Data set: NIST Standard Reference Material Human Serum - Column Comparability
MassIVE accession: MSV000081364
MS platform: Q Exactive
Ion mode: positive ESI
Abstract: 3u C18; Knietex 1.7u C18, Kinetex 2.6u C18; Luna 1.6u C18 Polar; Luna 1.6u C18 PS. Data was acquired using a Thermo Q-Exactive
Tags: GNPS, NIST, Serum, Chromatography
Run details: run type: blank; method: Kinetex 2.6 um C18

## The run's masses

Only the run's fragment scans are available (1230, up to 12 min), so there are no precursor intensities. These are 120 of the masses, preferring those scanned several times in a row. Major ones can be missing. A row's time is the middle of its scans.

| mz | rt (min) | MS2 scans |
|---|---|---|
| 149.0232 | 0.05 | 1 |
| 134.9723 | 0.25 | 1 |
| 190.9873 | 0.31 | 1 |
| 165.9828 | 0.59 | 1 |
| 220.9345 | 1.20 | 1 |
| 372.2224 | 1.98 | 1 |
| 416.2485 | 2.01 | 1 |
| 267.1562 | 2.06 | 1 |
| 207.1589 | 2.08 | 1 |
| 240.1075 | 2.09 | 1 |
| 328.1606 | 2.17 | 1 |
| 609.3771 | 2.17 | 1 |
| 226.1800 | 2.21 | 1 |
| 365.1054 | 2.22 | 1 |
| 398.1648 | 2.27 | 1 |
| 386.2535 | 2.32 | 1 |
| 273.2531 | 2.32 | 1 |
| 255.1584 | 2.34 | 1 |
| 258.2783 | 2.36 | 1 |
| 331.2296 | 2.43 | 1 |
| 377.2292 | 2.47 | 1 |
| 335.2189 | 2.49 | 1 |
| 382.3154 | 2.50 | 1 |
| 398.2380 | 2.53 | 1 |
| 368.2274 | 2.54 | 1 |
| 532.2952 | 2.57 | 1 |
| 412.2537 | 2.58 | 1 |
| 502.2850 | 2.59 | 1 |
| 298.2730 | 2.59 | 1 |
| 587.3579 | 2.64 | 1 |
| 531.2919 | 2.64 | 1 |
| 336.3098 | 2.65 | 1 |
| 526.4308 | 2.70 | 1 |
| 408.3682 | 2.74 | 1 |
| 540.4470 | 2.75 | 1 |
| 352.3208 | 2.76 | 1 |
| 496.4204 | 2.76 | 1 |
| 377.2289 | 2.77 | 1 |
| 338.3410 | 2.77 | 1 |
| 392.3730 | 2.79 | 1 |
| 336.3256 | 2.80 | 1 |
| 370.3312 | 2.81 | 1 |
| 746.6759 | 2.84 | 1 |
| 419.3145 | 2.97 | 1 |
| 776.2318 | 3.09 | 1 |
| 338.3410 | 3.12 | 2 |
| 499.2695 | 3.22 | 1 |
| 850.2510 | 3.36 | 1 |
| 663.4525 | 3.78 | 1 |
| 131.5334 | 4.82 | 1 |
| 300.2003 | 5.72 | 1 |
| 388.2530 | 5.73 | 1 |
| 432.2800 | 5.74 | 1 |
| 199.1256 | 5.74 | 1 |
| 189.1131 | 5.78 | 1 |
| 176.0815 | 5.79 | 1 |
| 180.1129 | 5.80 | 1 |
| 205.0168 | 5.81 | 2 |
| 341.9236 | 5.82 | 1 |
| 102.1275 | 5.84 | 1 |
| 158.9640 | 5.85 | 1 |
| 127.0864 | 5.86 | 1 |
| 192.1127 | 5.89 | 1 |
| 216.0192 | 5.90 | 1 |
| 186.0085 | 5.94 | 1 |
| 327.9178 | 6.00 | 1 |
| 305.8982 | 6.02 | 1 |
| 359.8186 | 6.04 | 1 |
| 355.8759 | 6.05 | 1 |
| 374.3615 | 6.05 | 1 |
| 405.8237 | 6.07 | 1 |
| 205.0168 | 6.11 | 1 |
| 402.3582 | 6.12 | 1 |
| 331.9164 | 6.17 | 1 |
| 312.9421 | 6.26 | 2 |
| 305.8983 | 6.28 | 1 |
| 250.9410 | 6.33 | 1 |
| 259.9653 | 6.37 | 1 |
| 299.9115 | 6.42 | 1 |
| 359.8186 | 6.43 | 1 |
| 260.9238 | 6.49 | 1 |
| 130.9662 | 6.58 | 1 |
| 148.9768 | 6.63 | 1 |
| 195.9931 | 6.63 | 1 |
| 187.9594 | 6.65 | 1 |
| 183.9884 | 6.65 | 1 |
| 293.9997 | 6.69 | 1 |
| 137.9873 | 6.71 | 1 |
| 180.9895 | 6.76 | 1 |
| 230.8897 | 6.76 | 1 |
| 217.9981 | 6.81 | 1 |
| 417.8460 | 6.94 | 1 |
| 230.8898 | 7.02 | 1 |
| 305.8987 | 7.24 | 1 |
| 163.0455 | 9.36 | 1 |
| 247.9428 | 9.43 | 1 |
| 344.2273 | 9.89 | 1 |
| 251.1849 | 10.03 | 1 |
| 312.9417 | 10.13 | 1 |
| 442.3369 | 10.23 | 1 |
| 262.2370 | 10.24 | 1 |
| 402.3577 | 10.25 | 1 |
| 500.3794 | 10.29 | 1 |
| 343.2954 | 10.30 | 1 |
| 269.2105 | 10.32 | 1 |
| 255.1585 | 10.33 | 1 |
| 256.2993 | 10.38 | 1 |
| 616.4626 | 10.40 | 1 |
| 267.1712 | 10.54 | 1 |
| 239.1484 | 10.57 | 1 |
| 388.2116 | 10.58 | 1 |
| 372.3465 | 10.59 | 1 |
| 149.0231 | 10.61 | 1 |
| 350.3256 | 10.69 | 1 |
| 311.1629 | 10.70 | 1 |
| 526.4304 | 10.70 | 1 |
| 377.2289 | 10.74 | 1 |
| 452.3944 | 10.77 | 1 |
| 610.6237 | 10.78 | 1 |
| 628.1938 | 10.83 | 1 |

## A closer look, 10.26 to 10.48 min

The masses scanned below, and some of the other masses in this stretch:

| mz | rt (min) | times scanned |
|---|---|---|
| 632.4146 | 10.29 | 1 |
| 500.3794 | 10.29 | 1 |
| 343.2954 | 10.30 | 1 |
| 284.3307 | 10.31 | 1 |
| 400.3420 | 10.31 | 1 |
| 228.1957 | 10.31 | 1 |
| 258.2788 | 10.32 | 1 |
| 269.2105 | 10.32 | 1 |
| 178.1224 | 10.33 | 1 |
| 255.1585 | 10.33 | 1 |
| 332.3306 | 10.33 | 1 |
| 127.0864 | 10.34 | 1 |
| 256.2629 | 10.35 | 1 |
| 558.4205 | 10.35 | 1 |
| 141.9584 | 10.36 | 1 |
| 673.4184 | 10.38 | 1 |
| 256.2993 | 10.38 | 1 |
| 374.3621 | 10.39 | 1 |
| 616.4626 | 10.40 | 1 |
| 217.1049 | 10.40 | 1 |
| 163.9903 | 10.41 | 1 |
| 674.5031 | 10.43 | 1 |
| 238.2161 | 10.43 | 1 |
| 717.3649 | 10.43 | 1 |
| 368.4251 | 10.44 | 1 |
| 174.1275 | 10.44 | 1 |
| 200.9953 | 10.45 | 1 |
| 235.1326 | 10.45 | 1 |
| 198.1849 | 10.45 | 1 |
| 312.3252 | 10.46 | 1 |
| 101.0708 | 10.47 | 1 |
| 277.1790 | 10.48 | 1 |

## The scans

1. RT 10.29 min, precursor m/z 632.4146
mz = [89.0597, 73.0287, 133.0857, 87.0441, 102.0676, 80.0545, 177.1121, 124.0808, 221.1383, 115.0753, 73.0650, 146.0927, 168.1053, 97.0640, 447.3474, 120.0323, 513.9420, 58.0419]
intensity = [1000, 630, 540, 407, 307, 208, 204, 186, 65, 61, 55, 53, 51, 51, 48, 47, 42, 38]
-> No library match. Tentative formulas, best first: C36H58NO8+ 0.52. If C36H58NO8+: assigned ions: 447.3474 C28H47O4+, 115.0753 C6H11O2+, 97.0640 C6H9O+, 87.0441 C4H7O2+, 73.0650 C4H9O+, 73.0287 C3H5O2+.

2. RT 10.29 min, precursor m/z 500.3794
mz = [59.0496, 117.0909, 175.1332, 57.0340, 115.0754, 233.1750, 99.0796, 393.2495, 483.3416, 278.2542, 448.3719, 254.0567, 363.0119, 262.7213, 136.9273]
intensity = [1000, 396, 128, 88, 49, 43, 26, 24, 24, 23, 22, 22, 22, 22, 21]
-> PPG (8), CC(O)COC(C)COC(C)COC(C)COC(C)COC(C)COC(C)COC(C)CO or a close isomer (C24H50O9, [M+NH4]+). Estimated probability 0.98. Likely class: Organooxygen compounds.
Candidates for C24H50O9 [M+NH4]+, with the chance of each:
  PPG (8), CC(O)COC(C)COC(C)COC(C)COC(C)COC(C)COC(C)COC(C)CO, p=0.36
  CC(O)COC(C)COC(C)COC(C)COCC(C)OCC(C)OCC(C)OCC(C)O, p=0.06
  other, p=0.58
Fragment ions:
  m/z 233.1750 C12H25O4+
  m/z 175.1332 C9H19O3+
  m/z 117.0909 C6H13O2+
  m/z 115.0754 C6H11O2+
  m/z 59.0496 C3H7O+
  m/z 57.0340 C3H5O+

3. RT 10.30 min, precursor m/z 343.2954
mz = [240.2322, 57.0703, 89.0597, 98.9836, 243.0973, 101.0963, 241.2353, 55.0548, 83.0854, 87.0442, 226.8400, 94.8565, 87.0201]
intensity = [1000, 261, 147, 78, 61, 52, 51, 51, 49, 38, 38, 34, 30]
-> Ion formula C19H39N2O3+; adduct and structure open. Estimated probability 1.00. Likely class: Carboxylic acids and derivatives.
Fragment ions:
  m/z 240.2322 C15H30NO+
  m/z 101.0963 C6H13O+
  m/z 83.0854 C6H11+
  m/z 57.0703 C4H9+
  m/z 55.0548 C4H7+

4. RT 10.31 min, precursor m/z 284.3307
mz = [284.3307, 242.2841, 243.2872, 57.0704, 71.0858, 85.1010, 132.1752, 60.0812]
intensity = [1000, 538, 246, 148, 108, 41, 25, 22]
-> Ion formula C19H42N+; adduct and structure open. Estimated probability 1.00. Likely class: Organonitrogen compounds.
Fragment ions:
  m/z 284.3307 C19H42N+ precursor
  m/z 242.2841 C16H36N+ (loss of C3H6)
  m/z 85.1010 C6H13+
  m/z 71.0858 C5H11+
  m/z 60.0812 C3H10N+
  m/z 57.0704 C4H9+

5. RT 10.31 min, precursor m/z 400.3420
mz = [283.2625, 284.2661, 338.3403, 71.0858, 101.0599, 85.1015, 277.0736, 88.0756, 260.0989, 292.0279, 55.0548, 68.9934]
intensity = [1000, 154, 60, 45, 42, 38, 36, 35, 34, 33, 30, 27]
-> Ion formula C23H46NO4+; adduct and structure open. Estimated probability 0.97.
Fragment ions:
  m/z 338.3403 C22H44NO+ (loss of CH2O3)
  m/z 283.2625 C18H35O2+
  m/z 101.0599 C5H9O2+
  m/z 71.0858 C5H11+

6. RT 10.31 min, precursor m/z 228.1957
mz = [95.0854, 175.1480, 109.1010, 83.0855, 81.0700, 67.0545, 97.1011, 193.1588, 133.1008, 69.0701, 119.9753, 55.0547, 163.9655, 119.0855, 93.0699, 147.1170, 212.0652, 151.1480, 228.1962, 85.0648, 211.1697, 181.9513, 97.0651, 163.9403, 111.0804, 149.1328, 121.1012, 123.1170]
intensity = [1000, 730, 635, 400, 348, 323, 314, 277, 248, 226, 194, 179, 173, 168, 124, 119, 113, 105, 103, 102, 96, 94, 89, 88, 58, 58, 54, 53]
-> Ion formula C13H26NO2+; adduct and structure open. Estimated probability 1.00.
Fragment ions:
  m/z 228.1962 C13H26NO2+ precursor
  m/z 211.1697 C13H23O2+ (loss of NH3)
  m/z 193.1588 C13H21O+ (loss of H2O + NH3)
  m/z 175.1480 C13H19+ (loss of 2 H2O + NH3)
  m/z 151.1480 C11H19+ (loss of C2H7NO2)
  m/z 149.1328 C11H17+
  m/z 147.1170 C11H15+
  m/z 133.1008 C10H13+
  m/z 123.1170 C9H15+
  m/z 121.1012 C9H13+
  m/z 119.0855 C9H11+
  m/z 111.0804 C7H11O+
  m/z 109.1010 C8H13+
  m/z 97.1011 C7H13+
  m/z 97.0651 C6H9O+
  m/z 95.0854 C7H11+
  m/z 93.0699 C7H9+
  m/z 85.0648 C5H9O+
  m/z 83.0855 C6H11+
  m/z 81.0700 C6H9+
  m/z 69.0701 C5H9+
  m/z 67.0545 C5H7+
  m/z 55.0547 C4H7+

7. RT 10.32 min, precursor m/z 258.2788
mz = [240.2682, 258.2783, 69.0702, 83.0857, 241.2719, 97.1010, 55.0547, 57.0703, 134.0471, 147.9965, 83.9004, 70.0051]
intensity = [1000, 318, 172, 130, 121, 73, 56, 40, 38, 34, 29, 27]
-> Ion C16H36NO+, likely [M+H]+ of C16H35NO; structure open. Estimated probability 0.99.
Candidates for C16H35NO [M+H]+, with the chance of each:
  1-aminohexadecan-2-ol, CCCCCCCCCCCCCCC(O)CN, p=0.22
  CCCCCCCCCCCCC(O)CCCN (in silico), p=0.03
  other, p=0.75
Fragment ions:
  m/z 258.2783 C16H36NO+ precursor
  m/z 240.2682 C16H34N+ (loss of H2O)
  m/z 97.1010 C7H13+
  m/z 83.0857 C6H11+
  m/z 69.0702 C5H9+
  m/z 55.0547 C4H7+

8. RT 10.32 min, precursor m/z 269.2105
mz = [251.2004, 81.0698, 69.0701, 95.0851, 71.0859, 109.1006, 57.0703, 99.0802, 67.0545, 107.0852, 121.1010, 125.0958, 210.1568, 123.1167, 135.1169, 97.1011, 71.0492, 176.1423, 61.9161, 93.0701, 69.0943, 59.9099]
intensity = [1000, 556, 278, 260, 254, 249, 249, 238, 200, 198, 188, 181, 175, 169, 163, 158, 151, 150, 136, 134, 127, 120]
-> Ion formula C16H29O3+; adduct and structure open. Estimated probability 0.99.
Fragment ions:
  m/z 251.2004 C16H27O2+ (loss of H2O)
  m/z 135.1169 C10H15+
  m/z 125.0958 C8H13O+
  m/z 123.1167 C9H15+
  m/z 121.1010 C9H13+
  m/z 109.1006 C8H13+
  m/z 107.0852 C8H11+
  m/z 99.0802 C6H11O+
  m/z 97.1011 C7H13+
  m/z 95.0851 C7H11+
  m/z 93.0701 C7H9+
  m/z 81.0698 C6H9+
  m/z 71.0859 C5H11+
  m/z 71.0492 C4H7O+
  m/z 69.0701 C5H9+
  m/z 67.0545 C5H7+
  m/z 57.0703 C4H9+

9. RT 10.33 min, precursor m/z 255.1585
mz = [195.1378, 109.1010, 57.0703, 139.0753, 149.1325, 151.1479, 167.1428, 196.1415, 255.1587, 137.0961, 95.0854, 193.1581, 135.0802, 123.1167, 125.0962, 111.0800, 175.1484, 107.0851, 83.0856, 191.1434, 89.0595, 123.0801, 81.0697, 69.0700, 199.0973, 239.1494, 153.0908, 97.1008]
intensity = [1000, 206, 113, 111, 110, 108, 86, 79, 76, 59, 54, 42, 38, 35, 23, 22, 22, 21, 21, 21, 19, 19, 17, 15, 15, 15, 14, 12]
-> Ion C14H23O4+, likely [M+H]+ of C14H22O4; structure open. Estimated probability 0.91.
Fragment ions:
  m/z 255.1587 C14H23O4+ precursor
  m/z 195.1378 C12H19O2+ (loss of C2H4O2)
  m/z 193.1581 C13H21O+ (loss of CH2O3)
  m/z 167.1428 C11H19O+ (loss of C3H4O3)
  m/z 151.1479 C11H19+
  m/z 149.1325 C11H17+
  m/z 139.0753 C8H11O2+
  m/z 137.0961 C9H13O+
  m/z 109.1010 C8H13+
  m/z 95.0854 C7H11+
  m/z 57.0703 C4H9+

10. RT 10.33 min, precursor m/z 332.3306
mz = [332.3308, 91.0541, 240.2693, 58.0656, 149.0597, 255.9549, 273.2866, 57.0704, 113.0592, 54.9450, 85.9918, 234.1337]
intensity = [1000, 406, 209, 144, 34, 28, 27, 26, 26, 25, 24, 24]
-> Benzyl-dimethyl-tetradecylammonium, CCCCCCCCCCCCCC[N+](C)(C)Cc1ccccc1 or a close isomer (C23H42N, [M]+). Estimated probability 0.94. Likely class: Benzene and substituted derivatives.
Candidates for C23H42N [M]+, with the chance of each:
  Benzyl-dimethyl-tetradecylammonium, CCCCCCCCCCCCCC[N+](C)(C)Cc1ccccc1, p=0.47
  other, p=0.53
Fragment ions:
  m/z 332.3308 C23H42N+ precursor
  m/z 240.2693 C16H34N+ (loss of C7H8)
  m/z 91.0541 C7H7+
  m/z 58.0656 C3H8N+
  m/z 57.0704 C4H9+

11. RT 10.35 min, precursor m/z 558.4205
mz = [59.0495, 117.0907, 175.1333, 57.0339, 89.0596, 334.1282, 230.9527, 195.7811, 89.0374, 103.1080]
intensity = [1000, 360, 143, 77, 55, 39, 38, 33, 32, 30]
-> PPG (9), CC(O)COC(C)COC(C)COC(C)COC(C)COC(C)COC(C)COC(C)COC(C)CO or a close isomer (C27H56O10, [M+NH4]+). Estimated probability 0.93. Likely class: Organooxygen compounds.
Candidates for C27H56O10 [M+NH4]+, with the chance of each:
  PPG (9), CC(O)COC(C)COC(C)COC(C)COC(C)COC(C)COC(C)COC(C)COC(C)CO, p=0.48
  other, p=0.52
Fragment ions:
  m/z 175.1333 C9H19O3+
  m/z 117.0907 C6H13O2+
  m/z 89.0596 C4H9O2+
  m/z 59.0495 C3H7O+
  m/z 57.0339 C3H5O+

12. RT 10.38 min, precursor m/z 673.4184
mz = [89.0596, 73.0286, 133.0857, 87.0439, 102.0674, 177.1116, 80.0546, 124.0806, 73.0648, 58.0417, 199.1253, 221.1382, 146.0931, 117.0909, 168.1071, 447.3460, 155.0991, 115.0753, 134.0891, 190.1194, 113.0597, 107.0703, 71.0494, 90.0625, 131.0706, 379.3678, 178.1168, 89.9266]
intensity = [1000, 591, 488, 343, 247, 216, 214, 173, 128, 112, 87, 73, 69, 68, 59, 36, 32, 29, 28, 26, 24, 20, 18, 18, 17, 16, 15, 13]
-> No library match. Formula: undetermined.

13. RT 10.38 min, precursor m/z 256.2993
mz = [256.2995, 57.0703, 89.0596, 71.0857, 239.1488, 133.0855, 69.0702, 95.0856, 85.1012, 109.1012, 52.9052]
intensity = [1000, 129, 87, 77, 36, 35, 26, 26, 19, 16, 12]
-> Ion formula C17H38N+; adduct and structure open. Estimated probability 1.00. Likely class: Organonitrogen compounds.
Fragment ions:
  m/z 256.2995 C17H38N+ precursor
  m/z 85.1012 C6H13+
  m/z 71.0857 C5H11+
  m/z 69.0702 C5H9+
  m/z 57.0703 C4H9+

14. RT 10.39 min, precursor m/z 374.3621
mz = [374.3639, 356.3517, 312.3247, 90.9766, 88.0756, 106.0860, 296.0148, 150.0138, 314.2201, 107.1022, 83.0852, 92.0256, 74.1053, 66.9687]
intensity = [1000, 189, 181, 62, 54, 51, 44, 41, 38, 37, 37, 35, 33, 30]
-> Ion formula probably C22H48NO3+. Estimated probability 0.78.
Fragment ions:
  m/z 374.3639 C22H48NO3+ precursor
  m/z 356.3517 C22H46NO2+ (loss of H2O)
  m/z 312.3247 C20H42NO+ (loss of C2H6O2)
  m/z 106.0860 C4H12NO2+
  m/z 88.0756 C4H10NO+
  m/z 83.0852 C6H11+

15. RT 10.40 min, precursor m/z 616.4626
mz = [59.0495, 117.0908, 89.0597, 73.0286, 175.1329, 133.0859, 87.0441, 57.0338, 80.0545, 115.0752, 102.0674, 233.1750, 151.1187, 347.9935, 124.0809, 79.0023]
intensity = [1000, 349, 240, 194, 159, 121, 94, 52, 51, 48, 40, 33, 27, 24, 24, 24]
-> PPG (10), CC(O)COC(C)COC(C)COC(C)COC(C)COC(C)COC(C)COC(C)COC(C)COC(C)CO or a close isomer (C30H62O11, [M+NH4]+). Estimated probability 0.95. Likely class: Organooxygen compounds.
Candidates for C30H62O11 [M+NH4]+, with the chance of each:
  PPG (10), CC(O)COC(C)COC(C)COC(C)COC(C)COC(C)COC(C)COC(C)COC(C)COC(C)CO, p=0.39
  CC(O)COC(C)COC(C)COC(C)COC(C)COCC(C)OCC(C)OCC(C)OCC(C)OCC(C)O, p=0.06
  other, p=0.55
Fragment ions:
  m/z 175.1329 C9H19O3+
  m/z 133.0859 C6H13O3+
  m/z 117.0908 C6H13O2+
  m/z 115.0752 C6H11O2+
  m/z 89.0597 C4H9O2+
  m/z 87.0441 C4H7O2+
  m/z 73.0286 C3H5O2+
  m/z 59.0495 C3H7O+
  m/z 57.0338 C3H5O+

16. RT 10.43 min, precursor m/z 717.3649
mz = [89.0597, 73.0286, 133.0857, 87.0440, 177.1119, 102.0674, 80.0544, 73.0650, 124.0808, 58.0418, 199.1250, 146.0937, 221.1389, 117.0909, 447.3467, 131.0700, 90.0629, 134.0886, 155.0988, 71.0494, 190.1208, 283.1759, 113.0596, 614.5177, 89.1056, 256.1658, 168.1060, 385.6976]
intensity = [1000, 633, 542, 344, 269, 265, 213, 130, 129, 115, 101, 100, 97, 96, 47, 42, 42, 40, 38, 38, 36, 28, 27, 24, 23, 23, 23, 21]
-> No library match. Formula: undetermined.

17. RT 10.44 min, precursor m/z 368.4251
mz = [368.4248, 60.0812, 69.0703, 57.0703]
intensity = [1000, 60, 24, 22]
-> Ion formula C25H54N+; adduct and structure open. Estimated probability 0.99. Likely class: Organonitrogen compounds.
Candidates, with the chance of each:
  docosyl(trimethyl)azanium, CCCCCCCCCCCCCCCCCCCCCC[N+](C)(C)C as [M]+, p=0.28
  methyltrioctylammonium, CCCCCCCC[N+](C)(CCCCCCCC)CCCCCCCC as [M]+, p=0.12
  N,3-diethyl-N-methylicosan-3-amine, CCCCCCCCCCCCCCCCCC(CC)(CC)N(C)CC as [M+H]+, p=0.07
  other, p=0.53
Fragment ions:
  m/z 368.4248 C25H54N+ precursor
  m/z 69.0703 C5H9+
  m/z 60.0812 C3H10N+
  m/z 57.0703 C4H9+

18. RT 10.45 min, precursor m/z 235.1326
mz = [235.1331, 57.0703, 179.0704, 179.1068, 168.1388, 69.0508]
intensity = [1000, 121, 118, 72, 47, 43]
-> Ion C14H19O3+, likely [M+H]+ of C14H18O3; structure open. Estimated probability 0.78.
Fragment ions:
  m/z 235.1331 C14H19O3+ precursor
  m/z 179.1068 C11H15O2+ (loss of C3H4O)
  m/z 179.0704 C10H11O3+ (loss of C4H8)
  m/z 57.0703 C4H9+

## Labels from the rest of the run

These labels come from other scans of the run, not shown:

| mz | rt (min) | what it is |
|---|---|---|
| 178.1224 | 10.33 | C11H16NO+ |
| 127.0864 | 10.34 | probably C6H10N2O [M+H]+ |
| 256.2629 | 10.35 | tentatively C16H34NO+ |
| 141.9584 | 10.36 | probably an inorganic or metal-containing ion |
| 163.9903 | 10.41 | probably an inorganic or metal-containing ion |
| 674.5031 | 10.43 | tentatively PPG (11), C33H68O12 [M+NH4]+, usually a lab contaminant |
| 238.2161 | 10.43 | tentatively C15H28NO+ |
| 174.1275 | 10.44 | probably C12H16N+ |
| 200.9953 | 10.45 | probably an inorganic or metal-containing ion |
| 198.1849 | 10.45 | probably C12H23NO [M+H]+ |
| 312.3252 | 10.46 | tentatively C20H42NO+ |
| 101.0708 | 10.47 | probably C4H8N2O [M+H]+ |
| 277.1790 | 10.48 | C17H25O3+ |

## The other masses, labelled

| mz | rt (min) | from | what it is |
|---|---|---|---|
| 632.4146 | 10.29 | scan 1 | not assigned |
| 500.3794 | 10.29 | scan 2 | PPG (8) or an isomer, C24H50O9 [M+NH4]+, usually a lab contaminant |
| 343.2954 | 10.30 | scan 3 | C19H39N2O3+ |
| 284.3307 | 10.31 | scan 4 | C19H42N+ |
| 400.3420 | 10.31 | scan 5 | C23H46NO4+ |
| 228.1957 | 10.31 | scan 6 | C13H26NO2+ |
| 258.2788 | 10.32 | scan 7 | probably C16H35NO [M+H]+ |
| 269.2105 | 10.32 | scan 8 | C16H29O3+ |
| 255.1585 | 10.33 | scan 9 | probably C14H22O4 [M+H]+ |
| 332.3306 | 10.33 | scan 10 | Benzyl-dimethyl-tetradecylammonium or an isomer, C23H42N [M]+, usually a lab contaminant |
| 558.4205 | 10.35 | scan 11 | PPG (9) or an isomer, C27H56O10 [M+NH4]+, usually a lab contaminant |
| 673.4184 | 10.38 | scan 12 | not assigned |
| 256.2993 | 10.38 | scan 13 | C17H38N+ |
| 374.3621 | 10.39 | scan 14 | tentatively C22H48NO3+ |
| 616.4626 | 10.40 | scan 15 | PPG (10) or an isomer, C30H62O11 [M+NH4]+, usually a lab contaminant |
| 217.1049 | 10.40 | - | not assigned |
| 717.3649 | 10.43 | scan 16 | not assigned |
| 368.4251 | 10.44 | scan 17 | C25H54N+ |
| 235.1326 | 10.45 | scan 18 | probably C14H18O3 [M+H]+ |